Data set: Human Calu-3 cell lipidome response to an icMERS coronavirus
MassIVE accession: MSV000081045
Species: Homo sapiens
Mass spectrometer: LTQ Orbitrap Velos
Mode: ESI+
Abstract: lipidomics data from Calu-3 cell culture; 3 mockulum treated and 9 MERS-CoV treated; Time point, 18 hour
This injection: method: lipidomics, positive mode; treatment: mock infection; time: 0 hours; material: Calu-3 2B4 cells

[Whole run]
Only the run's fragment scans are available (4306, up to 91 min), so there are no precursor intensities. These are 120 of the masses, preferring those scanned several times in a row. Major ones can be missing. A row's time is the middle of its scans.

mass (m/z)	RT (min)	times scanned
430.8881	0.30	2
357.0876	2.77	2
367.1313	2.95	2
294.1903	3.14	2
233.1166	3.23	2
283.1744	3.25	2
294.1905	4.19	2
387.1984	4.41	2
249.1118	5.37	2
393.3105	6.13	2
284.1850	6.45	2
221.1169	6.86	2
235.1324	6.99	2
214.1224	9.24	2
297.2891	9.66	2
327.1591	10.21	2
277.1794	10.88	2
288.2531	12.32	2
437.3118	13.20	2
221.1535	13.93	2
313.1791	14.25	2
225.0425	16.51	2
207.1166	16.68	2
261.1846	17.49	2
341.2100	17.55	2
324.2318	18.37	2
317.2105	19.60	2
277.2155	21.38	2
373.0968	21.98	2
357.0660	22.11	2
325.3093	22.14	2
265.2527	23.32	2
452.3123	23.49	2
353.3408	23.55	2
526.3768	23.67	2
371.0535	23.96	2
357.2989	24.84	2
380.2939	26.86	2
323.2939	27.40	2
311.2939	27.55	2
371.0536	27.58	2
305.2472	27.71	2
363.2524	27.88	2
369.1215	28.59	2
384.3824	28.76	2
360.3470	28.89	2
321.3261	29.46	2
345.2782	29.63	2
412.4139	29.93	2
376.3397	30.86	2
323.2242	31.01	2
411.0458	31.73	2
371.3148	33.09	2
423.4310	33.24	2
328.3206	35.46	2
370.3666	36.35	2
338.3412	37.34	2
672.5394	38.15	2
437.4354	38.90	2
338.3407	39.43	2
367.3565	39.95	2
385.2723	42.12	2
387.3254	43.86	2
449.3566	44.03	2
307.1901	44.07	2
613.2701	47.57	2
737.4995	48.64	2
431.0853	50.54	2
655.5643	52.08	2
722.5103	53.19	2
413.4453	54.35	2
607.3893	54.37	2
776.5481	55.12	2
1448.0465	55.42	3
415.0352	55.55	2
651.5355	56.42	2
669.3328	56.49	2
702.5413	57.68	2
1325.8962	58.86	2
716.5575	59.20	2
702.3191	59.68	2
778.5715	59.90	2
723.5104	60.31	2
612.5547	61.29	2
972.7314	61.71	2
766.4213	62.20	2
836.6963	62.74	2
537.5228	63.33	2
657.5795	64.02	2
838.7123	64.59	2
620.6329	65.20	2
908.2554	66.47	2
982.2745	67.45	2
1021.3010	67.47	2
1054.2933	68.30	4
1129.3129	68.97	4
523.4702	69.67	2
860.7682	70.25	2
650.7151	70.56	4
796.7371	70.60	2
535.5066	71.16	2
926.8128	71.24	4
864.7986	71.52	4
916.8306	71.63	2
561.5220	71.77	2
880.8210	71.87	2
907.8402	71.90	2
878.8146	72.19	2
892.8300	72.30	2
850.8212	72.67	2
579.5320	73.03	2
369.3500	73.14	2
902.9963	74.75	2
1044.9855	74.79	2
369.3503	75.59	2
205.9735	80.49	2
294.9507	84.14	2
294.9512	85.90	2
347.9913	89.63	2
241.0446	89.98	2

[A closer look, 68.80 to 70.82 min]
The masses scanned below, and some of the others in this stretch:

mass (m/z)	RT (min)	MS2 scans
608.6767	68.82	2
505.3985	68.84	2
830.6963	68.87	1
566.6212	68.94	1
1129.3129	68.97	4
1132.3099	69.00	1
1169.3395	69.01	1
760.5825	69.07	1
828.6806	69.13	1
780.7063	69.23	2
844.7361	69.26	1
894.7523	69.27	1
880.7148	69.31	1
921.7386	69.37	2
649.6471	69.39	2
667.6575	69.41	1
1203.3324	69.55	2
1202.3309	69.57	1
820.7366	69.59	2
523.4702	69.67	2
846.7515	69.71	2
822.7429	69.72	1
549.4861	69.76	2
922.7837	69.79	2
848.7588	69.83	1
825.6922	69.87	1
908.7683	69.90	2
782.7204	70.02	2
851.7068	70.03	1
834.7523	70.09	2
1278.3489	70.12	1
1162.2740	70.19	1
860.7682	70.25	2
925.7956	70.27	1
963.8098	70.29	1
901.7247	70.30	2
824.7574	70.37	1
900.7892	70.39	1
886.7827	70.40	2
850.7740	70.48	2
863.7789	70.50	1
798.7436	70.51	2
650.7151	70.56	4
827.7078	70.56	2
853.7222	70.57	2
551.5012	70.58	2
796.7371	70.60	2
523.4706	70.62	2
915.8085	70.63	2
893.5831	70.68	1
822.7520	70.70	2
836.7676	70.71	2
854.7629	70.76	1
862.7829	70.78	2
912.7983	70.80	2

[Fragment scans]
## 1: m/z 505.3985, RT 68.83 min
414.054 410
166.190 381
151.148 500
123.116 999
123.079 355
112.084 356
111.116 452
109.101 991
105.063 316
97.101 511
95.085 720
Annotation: Tentative composition C30H53N2O4+. This scan alone may not settle the call.
Peaks:
- 151.148 C11H19+
- 123.116 C9H15+
- 111.116 C8H15+
- 109.101 C8H13+
- 97.101 C7H13+
- 95.085 C7H11+

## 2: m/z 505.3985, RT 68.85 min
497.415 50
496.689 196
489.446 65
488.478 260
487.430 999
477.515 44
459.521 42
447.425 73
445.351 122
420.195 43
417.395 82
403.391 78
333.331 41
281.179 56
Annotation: Tentative composition C30H53N2O4+. This scan alone may not settle the call.

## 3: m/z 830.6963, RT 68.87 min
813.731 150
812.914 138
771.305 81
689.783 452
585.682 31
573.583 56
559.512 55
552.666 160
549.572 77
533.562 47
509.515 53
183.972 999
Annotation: Tentative composition C48H97NO7P+. This scan alone may not settle the call. Much of the strong signal is not assigned to this ion.

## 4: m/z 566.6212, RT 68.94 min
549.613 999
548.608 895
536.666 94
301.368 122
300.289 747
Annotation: Tentative composition C38H80NO+.

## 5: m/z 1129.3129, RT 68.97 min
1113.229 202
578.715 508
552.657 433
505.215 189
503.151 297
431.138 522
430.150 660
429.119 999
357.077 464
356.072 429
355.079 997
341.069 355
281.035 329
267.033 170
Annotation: Likely siloxane background ion. This scan alone may not settle the call.

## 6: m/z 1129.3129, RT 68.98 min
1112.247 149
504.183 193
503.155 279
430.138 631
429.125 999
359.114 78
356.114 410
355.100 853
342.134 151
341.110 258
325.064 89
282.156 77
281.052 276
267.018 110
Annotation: Likely siloxane background ion. This scan alone may not settle the call.

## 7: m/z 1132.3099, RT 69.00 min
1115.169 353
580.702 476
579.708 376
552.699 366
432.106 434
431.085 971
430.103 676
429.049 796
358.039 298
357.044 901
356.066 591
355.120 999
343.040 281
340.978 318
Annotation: Likely siloxane background ion. This scan alone may not settle the call.

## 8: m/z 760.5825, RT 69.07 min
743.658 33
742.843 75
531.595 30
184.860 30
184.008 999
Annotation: Tentative composition C42H83NO8P+.

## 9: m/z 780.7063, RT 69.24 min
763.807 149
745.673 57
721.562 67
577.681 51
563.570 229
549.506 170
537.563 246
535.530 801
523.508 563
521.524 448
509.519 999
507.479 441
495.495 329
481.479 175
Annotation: Tentative composition C48H94NO6+. This scan alone may not settle the call.

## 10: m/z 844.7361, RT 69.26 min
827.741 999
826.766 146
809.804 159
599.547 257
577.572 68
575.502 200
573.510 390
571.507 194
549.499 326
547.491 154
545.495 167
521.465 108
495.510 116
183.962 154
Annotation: Tentative composition C53H98NO6+.

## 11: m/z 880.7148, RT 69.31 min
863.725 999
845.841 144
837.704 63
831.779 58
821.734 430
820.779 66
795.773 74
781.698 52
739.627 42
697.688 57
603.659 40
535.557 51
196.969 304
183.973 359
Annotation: Tentative composition C52H99NO7P+. This scan alone may not settle the call. Much of the strong signal is not assigned to this ion.

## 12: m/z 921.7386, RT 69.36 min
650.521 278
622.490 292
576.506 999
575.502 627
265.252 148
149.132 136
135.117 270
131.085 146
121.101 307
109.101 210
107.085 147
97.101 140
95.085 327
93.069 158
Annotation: By mass alone: 149.132 C11H17+, 135.117 C10H15+, 131.085 C10H11+, 121.101 C9H13+, 109.101 C8H13+, 107.085 C8H11+, 97.101 C7H13+, 95.085 C7H11+, 93.069 C7H9+. No confident formula. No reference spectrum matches.

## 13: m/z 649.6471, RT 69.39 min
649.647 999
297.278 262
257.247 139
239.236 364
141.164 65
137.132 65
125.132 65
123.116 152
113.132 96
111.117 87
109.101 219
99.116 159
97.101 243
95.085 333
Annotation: Tentative composition C43H85O3+. This ion alone may not settle the call.
Peaks:
- 649.647 C43H85O3+ (precursor)
- 297.278 C19H37O2+
- 257.247 C16H33O2+
- 239.236 C16H31O+
- 141.164 C10H21+
- 137.132 C10H17+
- 125.132 C9H17+
- 123.116 C9H15+
- 113.132 C8H17+
- 111.117 C8H15+
- 109.101 C8H13+
- 99.116 C7H15+
- 97.101 C7H13+
- 95.085 C7H11+

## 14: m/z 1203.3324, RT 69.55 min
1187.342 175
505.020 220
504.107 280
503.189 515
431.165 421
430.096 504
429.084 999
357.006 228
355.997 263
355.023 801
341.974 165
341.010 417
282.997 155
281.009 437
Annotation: Likely siloxane background ion. This scan alone may not settle the call.

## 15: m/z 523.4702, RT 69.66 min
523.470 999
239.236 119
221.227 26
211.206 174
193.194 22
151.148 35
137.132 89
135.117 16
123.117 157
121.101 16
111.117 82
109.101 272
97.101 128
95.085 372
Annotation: Tentative composition C33H63O4+.
Peaks:
- 523.470 C33H63O4+ (precursor)
- 239.236 C16H31O+
- 221.227 C16H29+
- 211.206 C14H27O+
- 193.194 C14H25+
- 151.148 C11H19+
- 137.132 C10H17+
- 135.117 C10H15+
- 123.117 C9H15+
- 121.101 C9H13+
- 111.117 C8H15+
- 109.101 C8H13+
- 97.101 C7H13+
- 95.085 C7H11+

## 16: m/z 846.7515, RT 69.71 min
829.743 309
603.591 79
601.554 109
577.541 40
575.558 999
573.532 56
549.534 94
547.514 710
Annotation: The ion is C53H100NO6+. This scan alone may not settle the call.

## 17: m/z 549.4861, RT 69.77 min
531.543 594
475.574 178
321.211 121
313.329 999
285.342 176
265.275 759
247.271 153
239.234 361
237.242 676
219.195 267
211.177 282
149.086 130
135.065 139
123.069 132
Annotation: The ion is C35H65O4+. This scan alone may not settle the call.

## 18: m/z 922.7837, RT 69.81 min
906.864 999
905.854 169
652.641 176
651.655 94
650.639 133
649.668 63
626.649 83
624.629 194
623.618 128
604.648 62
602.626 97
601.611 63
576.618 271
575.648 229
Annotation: Tentative composition C59H104NO6+. Much of the strong signal is not assigned to this ion.

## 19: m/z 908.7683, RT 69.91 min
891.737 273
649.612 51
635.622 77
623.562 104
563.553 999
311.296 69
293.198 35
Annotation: Tentative composition C58H102NO6+.
Peaks:
- 649.612 C42H81O4+
- 623.562 C39H75O5+
- 563.553 C41H71+

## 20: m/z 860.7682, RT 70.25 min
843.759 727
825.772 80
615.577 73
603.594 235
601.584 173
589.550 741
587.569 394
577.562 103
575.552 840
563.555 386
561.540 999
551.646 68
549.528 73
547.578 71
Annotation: Tentative composition C54H102NO6+. This scan alone may not settle the call.

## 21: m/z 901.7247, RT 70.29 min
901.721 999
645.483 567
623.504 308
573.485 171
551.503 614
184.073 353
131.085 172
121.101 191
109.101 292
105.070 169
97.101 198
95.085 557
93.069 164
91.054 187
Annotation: By mass alone: 131.085 C10H11+, 121.101 C9H13+, 109.101 C8H13+, 105.070 C8H9+, 97.101 C7H13+, 95.085 C7H11+, 93.069 C7H9+, 91.054 C7H7+. Often a marker: 91.054 (benzyl or tropylium); isomers are possible. No confident formula. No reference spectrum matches.

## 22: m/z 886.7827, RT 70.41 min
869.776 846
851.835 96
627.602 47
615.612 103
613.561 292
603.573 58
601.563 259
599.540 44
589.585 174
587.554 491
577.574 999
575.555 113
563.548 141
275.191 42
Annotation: Tentative composition C56H104NO6+.

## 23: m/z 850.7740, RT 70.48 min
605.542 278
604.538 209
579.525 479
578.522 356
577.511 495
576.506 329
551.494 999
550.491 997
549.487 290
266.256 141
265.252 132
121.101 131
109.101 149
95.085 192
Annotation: Tentative composition C53H102NO6+. What was isolated is the M+2 isotope of that ion.

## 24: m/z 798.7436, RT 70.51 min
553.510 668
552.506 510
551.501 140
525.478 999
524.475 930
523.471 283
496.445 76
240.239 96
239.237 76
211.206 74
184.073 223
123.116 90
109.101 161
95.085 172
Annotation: Tentative composition C49H98NO6+. What was isolated is the M+2 isotope of that ion.

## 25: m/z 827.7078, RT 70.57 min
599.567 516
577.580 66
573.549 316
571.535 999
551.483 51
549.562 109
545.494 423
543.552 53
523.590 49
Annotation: The ion is C51H96NaO6+. This scan alone may not settle the call.

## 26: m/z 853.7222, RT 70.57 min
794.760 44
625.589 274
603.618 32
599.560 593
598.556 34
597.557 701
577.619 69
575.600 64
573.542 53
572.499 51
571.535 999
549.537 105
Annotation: The ion is C53H98NaO6+. This scan alone may not settle the call.
Peaks:
- 599.560 C37H75O5+

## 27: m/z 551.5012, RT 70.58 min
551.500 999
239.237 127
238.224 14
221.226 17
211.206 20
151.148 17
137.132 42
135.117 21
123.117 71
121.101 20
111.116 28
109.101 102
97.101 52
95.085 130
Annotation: The ion is C35H67O4+. Class: Glycerolipids.
Peaks:
- 551.500 C35H67O4+ (precursor)
- 239.237 C16H31O+
- 221.226 C16H29+
- 211.206 C14H27O+
- 151.148 C11H19+
- 137.132 C10H17+
- 135.117 C10H15+
- 123.117 C9H15+
- 121.101 C9H13+
- 111.116 C8H15+
- 109.101 C8H13+
- 97.101 C7H13+
- 95.085 C7H11+

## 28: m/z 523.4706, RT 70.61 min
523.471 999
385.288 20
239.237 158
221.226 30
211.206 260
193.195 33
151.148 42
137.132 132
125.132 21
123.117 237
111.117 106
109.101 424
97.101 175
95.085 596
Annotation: Tentative composition C33H63O4+.
Peaks:
- 523.471 C33H63O4+ (precursor)
- 239.237 C16H31O+
- 221.226 C16H29+
- 211.206 C14H27O+
- 193.195 C14H25+
- 151.148 C11H19+
- 137.132 C10H17+
- 123.117 C9H15+
- 111.117 C8H15+
- 109.101 C8H13+
- 97.101 C7H13+
- 95.085 C7H11+

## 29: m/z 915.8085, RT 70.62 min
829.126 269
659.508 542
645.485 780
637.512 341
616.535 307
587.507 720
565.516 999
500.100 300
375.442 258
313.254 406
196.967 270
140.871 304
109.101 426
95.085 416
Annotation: Tentative composition C57H107N2O6+. This ion alone may not settle the call.

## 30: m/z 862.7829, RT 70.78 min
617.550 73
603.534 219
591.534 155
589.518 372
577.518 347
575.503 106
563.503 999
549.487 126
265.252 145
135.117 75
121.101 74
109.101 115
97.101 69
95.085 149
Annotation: [M+NH4]+ of TG 51:2, C54H100O6 (rule-based lipid annotation). Only the total of carbons and double bonds is known.
Peaks:
- 617.550 C40H73O4+
- 603.534 C39H71O4+
- 591.534 C38H71O4+
- 589.518 C38H69O4+
- 577.518 C37H69O4+
- 575.503 C37H67O4+
- 563.503 C36H67O4+
- 549.487 C35H65O4+
- 265.252 C18H33O+
- 135.117 C10H15+
- 121.101 C9H13+
- 109.101 C8H13+
- 97.101 C7H13+
- 95.085 C7H11+

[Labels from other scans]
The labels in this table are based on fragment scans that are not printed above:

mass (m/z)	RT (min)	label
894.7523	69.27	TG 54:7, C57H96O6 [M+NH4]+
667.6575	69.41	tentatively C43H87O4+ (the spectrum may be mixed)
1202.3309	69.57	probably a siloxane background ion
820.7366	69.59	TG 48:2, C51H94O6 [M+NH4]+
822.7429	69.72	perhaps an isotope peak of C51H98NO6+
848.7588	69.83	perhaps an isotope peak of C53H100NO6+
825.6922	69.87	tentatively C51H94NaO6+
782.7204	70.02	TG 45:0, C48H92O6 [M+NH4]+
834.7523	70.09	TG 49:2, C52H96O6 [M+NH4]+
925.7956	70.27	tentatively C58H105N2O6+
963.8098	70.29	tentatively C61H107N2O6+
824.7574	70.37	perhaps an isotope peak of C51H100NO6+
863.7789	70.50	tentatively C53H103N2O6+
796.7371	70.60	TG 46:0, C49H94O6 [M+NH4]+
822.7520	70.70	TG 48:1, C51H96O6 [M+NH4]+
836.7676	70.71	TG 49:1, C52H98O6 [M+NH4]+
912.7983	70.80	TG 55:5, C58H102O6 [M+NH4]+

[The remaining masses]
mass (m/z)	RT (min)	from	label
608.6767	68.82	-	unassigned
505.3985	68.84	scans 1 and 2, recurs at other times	tentatively C30H53N2O4+ (perhaps background, or a peak's tail)
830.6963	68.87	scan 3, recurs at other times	tentatively C48H97NO7P+ (the spectrum may be mixed) (perhaps background, or a peak's tail)
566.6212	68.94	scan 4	tentatively C38H80NO+
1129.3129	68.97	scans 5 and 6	probably a siloxane background ion
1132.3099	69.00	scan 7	probably a siloxane background ion
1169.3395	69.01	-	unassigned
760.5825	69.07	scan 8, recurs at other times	tentatively C42H83NO8P+ (perhaps background, or a peak's tail)
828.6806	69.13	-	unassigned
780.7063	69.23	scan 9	tentatively C48H94NO6+
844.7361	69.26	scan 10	tentatively C53H98NO6+
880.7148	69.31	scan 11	tentatively C52H99NO7P+ (the spectrum may be mixed)
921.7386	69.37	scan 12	unassigned
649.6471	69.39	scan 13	tentatively C43H85O3+
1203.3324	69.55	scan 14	probably a siloxane background ion
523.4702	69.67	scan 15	tentatively C33H63O4+
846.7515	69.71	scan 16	probably C53H100NO6+
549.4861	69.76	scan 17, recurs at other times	probably C35H65O4+ (perhaps background, or a peak's tail)
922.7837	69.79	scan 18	tentatively C59H104NO6+ (the spectrum may be mixed)
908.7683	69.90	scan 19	tentatively C58H102NO6+
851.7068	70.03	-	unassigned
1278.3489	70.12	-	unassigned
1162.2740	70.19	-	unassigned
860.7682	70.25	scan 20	tentatively C54H102NO6+
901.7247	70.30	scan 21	unassigned
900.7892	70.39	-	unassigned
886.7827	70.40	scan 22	tentatively C56H104NO6+
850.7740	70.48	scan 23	perhaps an isotope peak of C53H102NO6+
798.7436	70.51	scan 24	perhaps an isotope peak of C49H98NO6+
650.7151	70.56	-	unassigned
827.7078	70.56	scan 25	probably C51H96NaO6+
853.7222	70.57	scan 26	probably C53H98NaO6+
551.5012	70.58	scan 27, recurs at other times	C35H67O4+ (perhaps background, or a peak's tail)
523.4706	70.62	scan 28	tentatively C33H63O4+
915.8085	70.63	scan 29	tentatively C57H107N2O6+
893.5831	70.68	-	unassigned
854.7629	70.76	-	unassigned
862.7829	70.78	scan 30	TG 51:2, C54H100O6 [M+NH4]+